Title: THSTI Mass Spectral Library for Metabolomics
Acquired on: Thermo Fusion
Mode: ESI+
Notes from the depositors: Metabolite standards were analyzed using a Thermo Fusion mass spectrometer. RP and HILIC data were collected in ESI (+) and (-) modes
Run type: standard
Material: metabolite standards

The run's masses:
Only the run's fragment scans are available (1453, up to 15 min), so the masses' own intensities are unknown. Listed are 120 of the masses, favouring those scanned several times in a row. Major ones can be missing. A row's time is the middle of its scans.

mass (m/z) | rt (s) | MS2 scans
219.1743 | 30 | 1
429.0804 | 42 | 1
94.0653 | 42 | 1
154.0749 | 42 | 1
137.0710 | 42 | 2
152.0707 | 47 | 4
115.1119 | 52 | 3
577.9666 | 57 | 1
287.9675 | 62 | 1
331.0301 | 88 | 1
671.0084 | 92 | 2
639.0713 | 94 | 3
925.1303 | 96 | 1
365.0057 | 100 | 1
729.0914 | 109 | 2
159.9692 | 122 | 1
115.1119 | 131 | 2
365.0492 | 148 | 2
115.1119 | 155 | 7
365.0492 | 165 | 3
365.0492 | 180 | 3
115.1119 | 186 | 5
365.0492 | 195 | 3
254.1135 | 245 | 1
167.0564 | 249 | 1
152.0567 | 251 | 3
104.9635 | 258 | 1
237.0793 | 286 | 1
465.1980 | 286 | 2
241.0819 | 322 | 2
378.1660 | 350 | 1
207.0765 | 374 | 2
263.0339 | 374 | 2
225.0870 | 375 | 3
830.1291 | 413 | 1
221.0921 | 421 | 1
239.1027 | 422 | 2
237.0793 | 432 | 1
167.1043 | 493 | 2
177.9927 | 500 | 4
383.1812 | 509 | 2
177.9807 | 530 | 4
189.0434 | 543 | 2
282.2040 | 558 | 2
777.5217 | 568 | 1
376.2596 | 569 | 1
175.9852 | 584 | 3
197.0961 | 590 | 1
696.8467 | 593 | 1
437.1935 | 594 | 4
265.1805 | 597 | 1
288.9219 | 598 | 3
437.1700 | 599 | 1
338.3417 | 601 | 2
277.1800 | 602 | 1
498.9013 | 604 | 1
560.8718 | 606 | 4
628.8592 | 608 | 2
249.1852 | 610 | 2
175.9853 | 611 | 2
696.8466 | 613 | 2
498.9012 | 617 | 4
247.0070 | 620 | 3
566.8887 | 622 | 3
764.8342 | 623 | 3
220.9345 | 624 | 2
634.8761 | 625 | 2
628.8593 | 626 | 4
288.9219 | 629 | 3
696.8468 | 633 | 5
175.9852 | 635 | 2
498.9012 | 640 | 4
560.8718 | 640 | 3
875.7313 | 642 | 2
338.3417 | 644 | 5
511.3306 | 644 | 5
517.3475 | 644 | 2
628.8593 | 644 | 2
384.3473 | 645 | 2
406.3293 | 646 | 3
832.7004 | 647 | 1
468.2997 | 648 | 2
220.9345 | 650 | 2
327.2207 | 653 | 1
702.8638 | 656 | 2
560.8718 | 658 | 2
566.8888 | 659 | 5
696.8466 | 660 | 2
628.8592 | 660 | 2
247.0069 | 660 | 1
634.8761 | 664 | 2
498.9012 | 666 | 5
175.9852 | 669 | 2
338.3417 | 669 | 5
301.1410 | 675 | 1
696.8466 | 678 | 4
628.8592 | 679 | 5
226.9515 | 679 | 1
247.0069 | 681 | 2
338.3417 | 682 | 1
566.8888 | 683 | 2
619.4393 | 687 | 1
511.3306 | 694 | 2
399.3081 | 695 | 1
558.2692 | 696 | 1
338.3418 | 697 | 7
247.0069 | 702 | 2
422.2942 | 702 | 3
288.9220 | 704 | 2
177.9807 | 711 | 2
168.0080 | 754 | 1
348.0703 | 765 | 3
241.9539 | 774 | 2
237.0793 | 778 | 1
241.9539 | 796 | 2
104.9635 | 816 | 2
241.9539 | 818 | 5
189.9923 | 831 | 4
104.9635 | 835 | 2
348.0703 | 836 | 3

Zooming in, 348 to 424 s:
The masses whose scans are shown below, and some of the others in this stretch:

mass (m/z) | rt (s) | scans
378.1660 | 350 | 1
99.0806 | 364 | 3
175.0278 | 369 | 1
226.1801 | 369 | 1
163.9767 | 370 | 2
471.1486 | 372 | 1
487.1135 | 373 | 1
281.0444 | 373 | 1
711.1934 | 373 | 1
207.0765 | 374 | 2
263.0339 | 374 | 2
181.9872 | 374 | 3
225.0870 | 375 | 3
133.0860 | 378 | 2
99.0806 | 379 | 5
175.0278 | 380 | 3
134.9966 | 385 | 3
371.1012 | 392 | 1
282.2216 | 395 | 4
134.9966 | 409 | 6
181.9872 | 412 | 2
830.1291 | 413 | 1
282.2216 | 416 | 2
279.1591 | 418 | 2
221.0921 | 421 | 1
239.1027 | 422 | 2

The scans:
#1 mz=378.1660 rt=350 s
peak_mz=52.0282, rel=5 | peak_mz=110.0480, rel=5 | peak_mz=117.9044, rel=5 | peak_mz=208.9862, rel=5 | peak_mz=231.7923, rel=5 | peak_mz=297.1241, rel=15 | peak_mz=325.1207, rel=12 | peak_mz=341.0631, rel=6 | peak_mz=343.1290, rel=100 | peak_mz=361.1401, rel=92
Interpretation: Composition C18H24N3O6+; not identified further.
Structure candidates for C18H20N2O6 [M+NH4]+, most likely first:
CC12CCC3c4cc([N+](=O)[O-])c(O)c([N+](=O)[O-])c4CCC3C1CCC2=O, p=0.12
O=C1C2C3CCC(O3)C2C(=O)N1CCN1C(=O)C2C3CCC(O3)C2C1=O, p=0.03
none of these, p=0.85
Peak assignments:
297.1241 = C17H17N2O3+
343.1290 = C18H19N2O5+ (H2O + NH3 lost)
361.1401 = C18H21N2O6+ (NH3 lost)

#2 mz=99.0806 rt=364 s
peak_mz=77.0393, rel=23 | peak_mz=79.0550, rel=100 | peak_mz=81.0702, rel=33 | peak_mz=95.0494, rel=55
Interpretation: Ion C6H11O+, likely [M+H]+ of C6H10O; structure open.

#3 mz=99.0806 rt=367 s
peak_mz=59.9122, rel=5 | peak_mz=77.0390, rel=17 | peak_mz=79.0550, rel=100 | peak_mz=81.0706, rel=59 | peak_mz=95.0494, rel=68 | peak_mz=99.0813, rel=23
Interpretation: Ion C6H11O+, likely [M+H]+ of C6H10O; structure open.

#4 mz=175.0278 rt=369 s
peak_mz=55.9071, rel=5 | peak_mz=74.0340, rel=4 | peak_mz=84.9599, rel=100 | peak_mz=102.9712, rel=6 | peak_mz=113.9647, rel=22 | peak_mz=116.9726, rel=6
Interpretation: Reads as inorganic or metal-containing ion.

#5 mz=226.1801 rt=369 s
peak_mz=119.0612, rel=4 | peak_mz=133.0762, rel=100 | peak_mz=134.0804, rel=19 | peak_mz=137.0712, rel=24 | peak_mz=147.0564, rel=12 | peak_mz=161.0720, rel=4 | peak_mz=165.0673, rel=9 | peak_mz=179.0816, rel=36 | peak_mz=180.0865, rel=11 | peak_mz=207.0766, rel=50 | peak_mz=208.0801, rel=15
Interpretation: Formula: undetermined. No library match.

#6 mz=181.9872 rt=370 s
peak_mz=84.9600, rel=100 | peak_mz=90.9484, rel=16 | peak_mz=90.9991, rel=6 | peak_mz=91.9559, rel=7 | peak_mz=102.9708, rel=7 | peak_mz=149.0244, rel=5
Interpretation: Reads as inorganic or metal-containing ion. This scan alone may not settle the call.

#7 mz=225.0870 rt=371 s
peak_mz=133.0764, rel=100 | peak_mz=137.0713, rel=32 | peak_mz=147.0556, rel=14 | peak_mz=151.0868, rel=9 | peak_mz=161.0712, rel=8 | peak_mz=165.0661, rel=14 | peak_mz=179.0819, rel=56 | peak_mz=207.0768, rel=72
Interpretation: Ion C10H13N2O4+, likely [M+H]+ of C10H12N2O4; structure open.
Structure candidates for C10H12N2O4 [M+H]+, most likely first:
3-[5-(2-carboxyethyl)pyrazin-2-yl]propanoic acid, O=C(O)CCc1cnc(CCC(=O)O)cn1, p=0.28
none of these, p=0.72
Peak assignments:
133.0764 = C8H9N2+ (C2H4O4 lost)
137.0713 = C7H9N2O+ (C3H4O3 lost)
147.0556 = C8H7N2O+ (C2H6O3 lost)
151.0868 = C8H11N2O+ (C2H2O3 lost)
161.0712 = C9H9N2O+ (CH2O2 + H2O lost)
165.0661 = C8H9N2O2+ (C2H4O2 lost)
179.0819 = C9H11N2O2+ (CH2O2 lost)
207.0768 = C10H11N2O3+ (H2O lost)

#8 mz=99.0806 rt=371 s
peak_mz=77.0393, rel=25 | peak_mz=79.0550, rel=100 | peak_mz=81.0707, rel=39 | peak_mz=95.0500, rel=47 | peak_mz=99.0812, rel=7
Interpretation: Ion C6H11O+, likely [M+H]+ of C6H10O; structure open.

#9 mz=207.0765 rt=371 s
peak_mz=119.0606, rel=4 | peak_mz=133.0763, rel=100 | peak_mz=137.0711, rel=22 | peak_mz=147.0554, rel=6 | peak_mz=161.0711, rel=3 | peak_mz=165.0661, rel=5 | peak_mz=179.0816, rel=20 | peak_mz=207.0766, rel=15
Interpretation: Appears at about the same time as scan 7, and the two masses fit one molecule, C10H12N2O4, as [M+H]+ there and [M+H-H2O]+ here. The ion is then C10H11N2O3+.
Peak assignments:
119.0606 = C7H7N2+ (C3H4O3 lost)
133.0763 = C8H9N2+ (C2H2O3 lost)
137.0711 = C7H9N2O+ (C3H2O2 lost)
147.0554 = C8H7N2O+ (C2H4O2 lost)
165.0661 = C8H9N2O2+ (C2H2O lost)
179.0816 = C9H11N2O2+ (CO lost)
207.0766 = C10H11N2O3+ precursor

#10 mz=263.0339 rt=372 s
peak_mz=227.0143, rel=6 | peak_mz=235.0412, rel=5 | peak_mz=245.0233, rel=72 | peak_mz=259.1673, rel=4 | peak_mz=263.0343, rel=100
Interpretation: Tentatively pyrene-4,5,9,10-tetrone, O=c1c(=O)c2cccc3c2-c2c1cccc2c(=O)c3=O (C16H6O4, [M+H]+).
Structure candidates for C16H6O4 [M+H]+, most likely first:
pyrene-4,5,9,10-tetrone, O=c1c(=O)c2cccc3c2-c2c1cccc2c(=O)c3=O, p=0.52
none of these, p=0.48

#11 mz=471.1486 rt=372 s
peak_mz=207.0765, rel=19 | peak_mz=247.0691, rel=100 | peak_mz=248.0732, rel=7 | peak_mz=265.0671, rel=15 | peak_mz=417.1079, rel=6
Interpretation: Comes out with scan 7, and together they fit one molecule, C10H12N2O4, as [M+H]+ there and [2M+Na]+ here. Going by this scan only: Tentative formulas, best first: C20H24N4NaO8+ 0.12. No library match.

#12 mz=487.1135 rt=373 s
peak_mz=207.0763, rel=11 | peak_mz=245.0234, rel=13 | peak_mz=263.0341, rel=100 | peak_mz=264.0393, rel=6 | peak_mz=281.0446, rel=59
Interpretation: Tentative formulas, best first: C26H19N2O8+ 0.50. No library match.

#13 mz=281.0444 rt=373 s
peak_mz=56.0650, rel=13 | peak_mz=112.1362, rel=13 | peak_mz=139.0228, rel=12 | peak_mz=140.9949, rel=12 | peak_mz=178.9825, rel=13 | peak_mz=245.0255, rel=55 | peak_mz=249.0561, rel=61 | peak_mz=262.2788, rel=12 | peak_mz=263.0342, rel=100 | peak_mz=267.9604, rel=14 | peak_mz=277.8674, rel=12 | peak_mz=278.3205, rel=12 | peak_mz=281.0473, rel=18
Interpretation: Tentative composition C16H9O5+.

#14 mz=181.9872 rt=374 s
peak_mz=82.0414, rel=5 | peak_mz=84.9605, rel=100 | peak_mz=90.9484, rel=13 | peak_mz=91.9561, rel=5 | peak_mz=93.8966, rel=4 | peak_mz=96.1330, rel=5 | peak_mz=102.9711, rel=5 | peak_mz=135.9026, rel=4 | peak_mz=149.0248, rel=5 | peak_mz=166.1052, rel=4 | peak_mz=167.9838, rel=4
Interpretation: Reads as inorganic or metal-containing ion. This scan alone may not settle the call.

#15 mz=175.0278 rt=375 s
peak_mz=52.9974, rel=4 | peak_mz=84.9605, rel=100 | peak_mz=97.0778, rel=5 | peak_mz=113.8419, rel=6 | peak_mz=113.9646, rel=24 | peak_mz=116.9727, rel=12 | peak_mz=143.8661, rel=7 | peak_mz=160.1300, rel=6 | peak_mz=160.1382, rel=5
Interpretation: Reads as inorganic or metal-containing ion. This scan alone may not settle the call.

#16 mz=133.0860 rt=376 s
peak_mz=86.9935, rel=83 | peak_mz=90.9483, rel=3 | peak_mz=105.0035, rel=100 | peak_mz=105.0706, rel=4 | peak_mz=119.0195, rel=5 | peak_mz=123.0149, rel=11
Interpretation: Tentative composition C6H13O3+. Some main peaks are unassigned, so the spectrum may be mixed.

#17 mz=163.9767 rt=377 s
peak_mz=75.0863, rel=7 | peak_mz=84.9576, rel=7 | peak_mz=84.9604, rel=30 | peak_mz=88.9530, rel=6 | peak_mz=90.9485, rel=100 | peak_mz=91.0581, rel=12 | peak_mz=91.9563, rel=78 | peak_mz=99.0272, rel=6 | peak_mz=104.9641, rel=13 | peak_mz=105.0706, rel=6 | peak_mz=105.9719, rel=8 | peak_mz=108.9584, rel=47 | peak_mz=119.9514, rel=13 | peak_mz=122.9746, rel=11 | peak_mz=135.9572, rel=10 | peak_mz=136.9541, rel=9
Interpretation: Reads as inorganic or metal-containing ion.

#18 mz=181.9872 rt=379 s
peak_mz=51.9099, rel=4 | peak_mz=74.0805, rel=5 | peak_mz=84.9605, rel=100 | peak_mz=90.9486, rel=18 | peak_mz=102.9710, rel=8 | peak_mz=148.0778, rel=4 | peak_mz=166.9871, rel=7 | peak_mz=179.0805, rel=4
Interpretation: Reads as inorganic or metal-containing ion. This scan alone may not settle the call.

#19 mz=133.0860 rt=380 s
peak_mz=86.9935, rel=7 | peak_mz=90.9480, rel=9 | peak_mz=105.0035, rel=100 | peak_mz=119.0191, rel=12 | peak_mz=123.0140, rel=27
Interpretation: Tentative composition C6H13O3+. Some main peaks are unassigned, so the spectrum may be mixed.

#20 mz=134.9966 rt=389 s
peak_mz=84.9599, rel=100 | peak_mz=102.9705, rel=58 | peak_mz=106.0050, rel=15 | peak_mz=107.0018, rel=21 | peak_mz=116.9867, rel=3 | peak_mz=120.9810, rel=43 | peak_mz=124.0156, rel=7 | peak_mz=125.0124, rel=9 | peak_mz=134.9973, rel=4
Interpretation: Reads as metal adduct ion.

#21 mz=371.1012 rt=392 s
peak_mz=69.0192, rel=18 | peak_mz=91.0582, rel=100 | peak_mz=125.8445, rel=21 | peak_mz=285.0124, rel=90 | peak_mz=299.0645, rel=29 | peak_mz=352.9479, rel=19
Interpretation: Reads as siloxane background ion.

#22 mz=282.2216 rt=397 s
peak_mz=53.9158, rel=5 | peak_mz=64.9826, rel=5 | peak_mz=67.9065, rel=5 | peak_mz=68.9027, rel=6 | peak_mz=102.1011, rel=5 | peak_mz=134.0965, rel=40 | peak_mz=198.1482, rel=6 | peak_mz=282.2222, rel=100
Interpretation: Ion C20H28N+, likely [M+H]+ of C20H27N; structure open.
Peak assignments:
134.0965 = C9H12N+ (C11H16 lost)
282.2222 = C20H28N+ precursor

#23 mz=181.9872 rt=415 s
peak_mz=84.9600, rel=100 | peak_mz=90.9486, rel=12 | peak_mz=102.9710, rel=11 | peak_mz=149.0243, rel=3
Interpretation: Reads as inorganic or metal-containing ion. This scan alone may not settle the call.

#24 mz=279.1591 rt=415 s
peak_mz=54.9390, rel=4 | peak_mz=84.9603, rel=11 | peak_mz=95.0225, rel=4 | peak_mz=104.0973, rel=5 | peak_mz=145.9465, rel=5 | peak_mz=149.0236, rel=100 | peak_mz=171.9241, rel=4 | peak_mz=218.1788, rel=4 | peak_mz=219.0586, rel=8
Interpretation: Ion C16H23O4+, likely [M+H]+ of C16H22O4; structure open. Class: Benzene and substituted derivatives.
Peak assignments:
149.0236 = C8H5O3+ (C8H18O lost)

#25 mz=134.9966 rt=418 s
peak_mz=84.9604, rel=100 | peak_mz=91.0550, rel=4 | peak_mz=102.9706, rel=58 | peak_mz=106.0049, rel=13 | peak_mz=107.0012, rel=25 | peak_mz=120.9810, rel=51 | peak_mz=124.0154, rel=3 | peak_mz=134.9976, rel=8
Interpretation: Reads as inorganic or metal-containing ion.

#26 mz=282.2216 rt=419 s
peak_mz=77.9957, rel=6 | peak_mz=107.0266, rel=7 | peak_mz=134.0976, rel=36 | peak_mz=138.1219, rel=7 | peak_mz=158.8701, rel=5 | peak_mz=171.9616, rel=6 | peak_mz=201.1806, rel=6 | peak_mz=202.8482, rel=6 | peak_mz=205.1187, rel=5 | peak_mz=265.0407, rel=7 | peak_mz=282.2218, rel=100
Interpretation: Ion C20H28N+, likely [M+H]+ of C20H27N; structure open.

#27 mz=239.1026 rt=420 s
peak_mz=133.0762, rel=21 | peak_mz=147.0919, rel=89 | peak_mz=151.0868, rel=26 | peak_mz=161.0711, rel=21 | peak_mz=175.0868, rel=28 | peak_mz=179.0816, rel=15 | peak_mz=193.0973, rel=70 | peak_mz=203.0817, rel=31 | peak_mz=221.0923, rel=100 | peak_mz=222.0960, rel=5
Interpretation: Ion C11H15N2O4+, likely [M+H]+ of C11H14N2O4; structure open.
Structure candidates for C11H14N2O4 [M+H]+, most likely first:
3-[5-(2-carboxyethyl)-6-methylpyrazin-2-yl]propanoic acid, Cc1nc(CCC(=O)O)cnc1CCC(=O)O, p=0.21
O=C(O)CCCc1cnc(CCC(=O)O)cn1 (in silico), p=0.07
none of these, p=0.72
Peak assignments:
133.0762 = C8H9N2+ (C3H6O4 lost)
147.0919 = C9H11N2+ (C2H4O4 lost)
151.0868 = C8H11N2O+ (C3H4O3 lost)
161.0711 = C9H9N2O+ (C2H6O3 lost)
175.0868 = C10H11N2O+ (CH2O2 + H2O lost)
179.0816 = C9H11N2O2+ (C2H4O2 lost)
193.0973 = C10H13N2O2+ (CH2O2 lost)
203.0817 = C11H11N2O2+ (2 H2O lost)
221.0923 = C11H13N2O3+ (H2O lost)

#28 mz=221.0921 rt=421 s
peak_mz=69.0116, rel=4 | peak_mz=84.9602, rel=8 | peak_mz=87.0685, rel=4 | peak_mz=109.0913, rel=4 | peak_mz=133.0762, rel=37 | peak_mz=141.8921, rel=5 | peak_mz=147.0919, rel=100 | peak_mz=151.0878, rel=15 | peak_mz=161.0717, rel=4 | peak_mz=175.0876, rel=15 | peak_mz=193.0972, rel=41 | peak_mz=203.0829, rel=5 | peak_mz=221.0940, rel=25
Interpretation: Elutes with scan 27, and the two masses fit one molecule, C11H14N2O4, as [M+H]+ there and [M+H-H2O]+ here. So this ion is probably C11H13N2O3+.
Peak assignments:
133.0762 = C8H9N2+ (C3H4O3 lost)
147.0919 = C9H11N2+ (C2H2O3 lost)
151.0878 = C8H11N2O+ (C3H2O2 lost)
161.0717 = C9H9N2O+ (C2H4O2 lost)
175.0876 = C10H11N2O+ (CH2O2 lost)
193.0972 = C10H13N2O2+ (CO lost)
203.0829 = C11H11N2O2+ (H2O lost)
221.0940 = C11H13N2O3+ precursor

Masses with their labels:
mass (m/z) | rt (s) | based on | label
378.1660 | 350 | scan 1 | C18H24N3O6+
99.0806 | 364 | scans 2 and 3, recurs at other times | probably C6H10O [M+H]+ (perhaps background, or a peak's tail)
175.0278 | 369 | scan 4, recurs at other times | probably an inorganic or metal-containing ion (perhaps background, or a peak's tail)
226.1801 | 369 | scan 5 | unlabelled
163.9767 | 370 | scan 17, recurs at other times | probably an inorganic or metal-containing ion (perhaps background, or a peak's tail)
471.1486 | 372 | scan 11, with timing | probably [2M+Na]+ of the molecule that gives 225.0870 (C10H12N2O4)
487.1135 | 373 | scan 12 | unlabelled
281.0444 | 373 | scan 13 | tentatively C16H9O5+
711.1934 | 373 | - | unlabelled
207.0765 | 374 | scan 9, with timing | probably [M+H-H2O]+ of the molecule that gives 225.0870 (C10H12N2O4)
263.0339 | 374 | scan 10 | tentatively pyrene-4,5,9,10-tetrone, C16H6O4 [M+H]+
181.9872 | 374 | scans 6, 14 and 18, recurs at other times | probably an inorganic or metal-containing ion (perhaps background, or a peak's tail)
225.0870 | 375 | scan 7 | probably C10H12N2O4 [M+H]+
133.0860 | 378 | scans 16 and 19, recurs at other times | tentatively C6H13O3+ (the spectrum may be mixed) (perhaps background, or a peak's tail)
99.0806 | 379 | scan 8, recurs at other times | probably C6H10O [M+H]+ (perhaps background, or a peak's tail)
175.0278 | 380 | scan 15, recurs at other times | probably an inorganic or metal-containing ion (perhaps background, or a peak's tail)
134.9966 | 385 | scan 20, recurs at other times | probably a metal adduct ion (perhaps background, or a peak's tail)
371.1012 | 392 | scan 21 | probably a siloxane background ion
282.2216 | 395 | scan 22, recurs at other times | probably C20H27N [M+H]+ (perhaps background, or a peak's tail)
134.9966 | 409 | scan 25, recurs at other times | probably an inorganic or metal-containing ion (perhaps background, or a peak's tail)
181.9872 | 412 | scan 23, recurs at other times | probably an inorganic or metal-containing ion (perhaps background, or a peak's tail)
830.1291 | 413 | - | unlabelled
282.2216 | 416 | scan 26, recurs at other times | probably C20H27N [M+H]+ (perhaps background, or a peak's tail)
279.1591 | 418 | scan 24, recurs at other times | probably C16H22O4 [M+H]+ (perhaps background, or a peak's tail)
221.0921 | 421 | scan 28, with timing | probably [M+H-H2O]+ of the molecule that gives 239.1027 (C11H14N2O4)
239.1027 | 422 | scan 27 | probably C11H14N2O4 [M+H]+

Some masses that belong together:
- At 375 s, 3 masses probably come from one molecule, C10H12N2O4: 225.0870 [M+H]+, 207.0765 [M+H-H2O]+ and 471.1486 [2M+Na]+.
- At 422 s, 2 masses probably come from one molecule, C11H14N2O4: 239.1027 [M+H]+ and 221.0921 [M+H-H2O]+.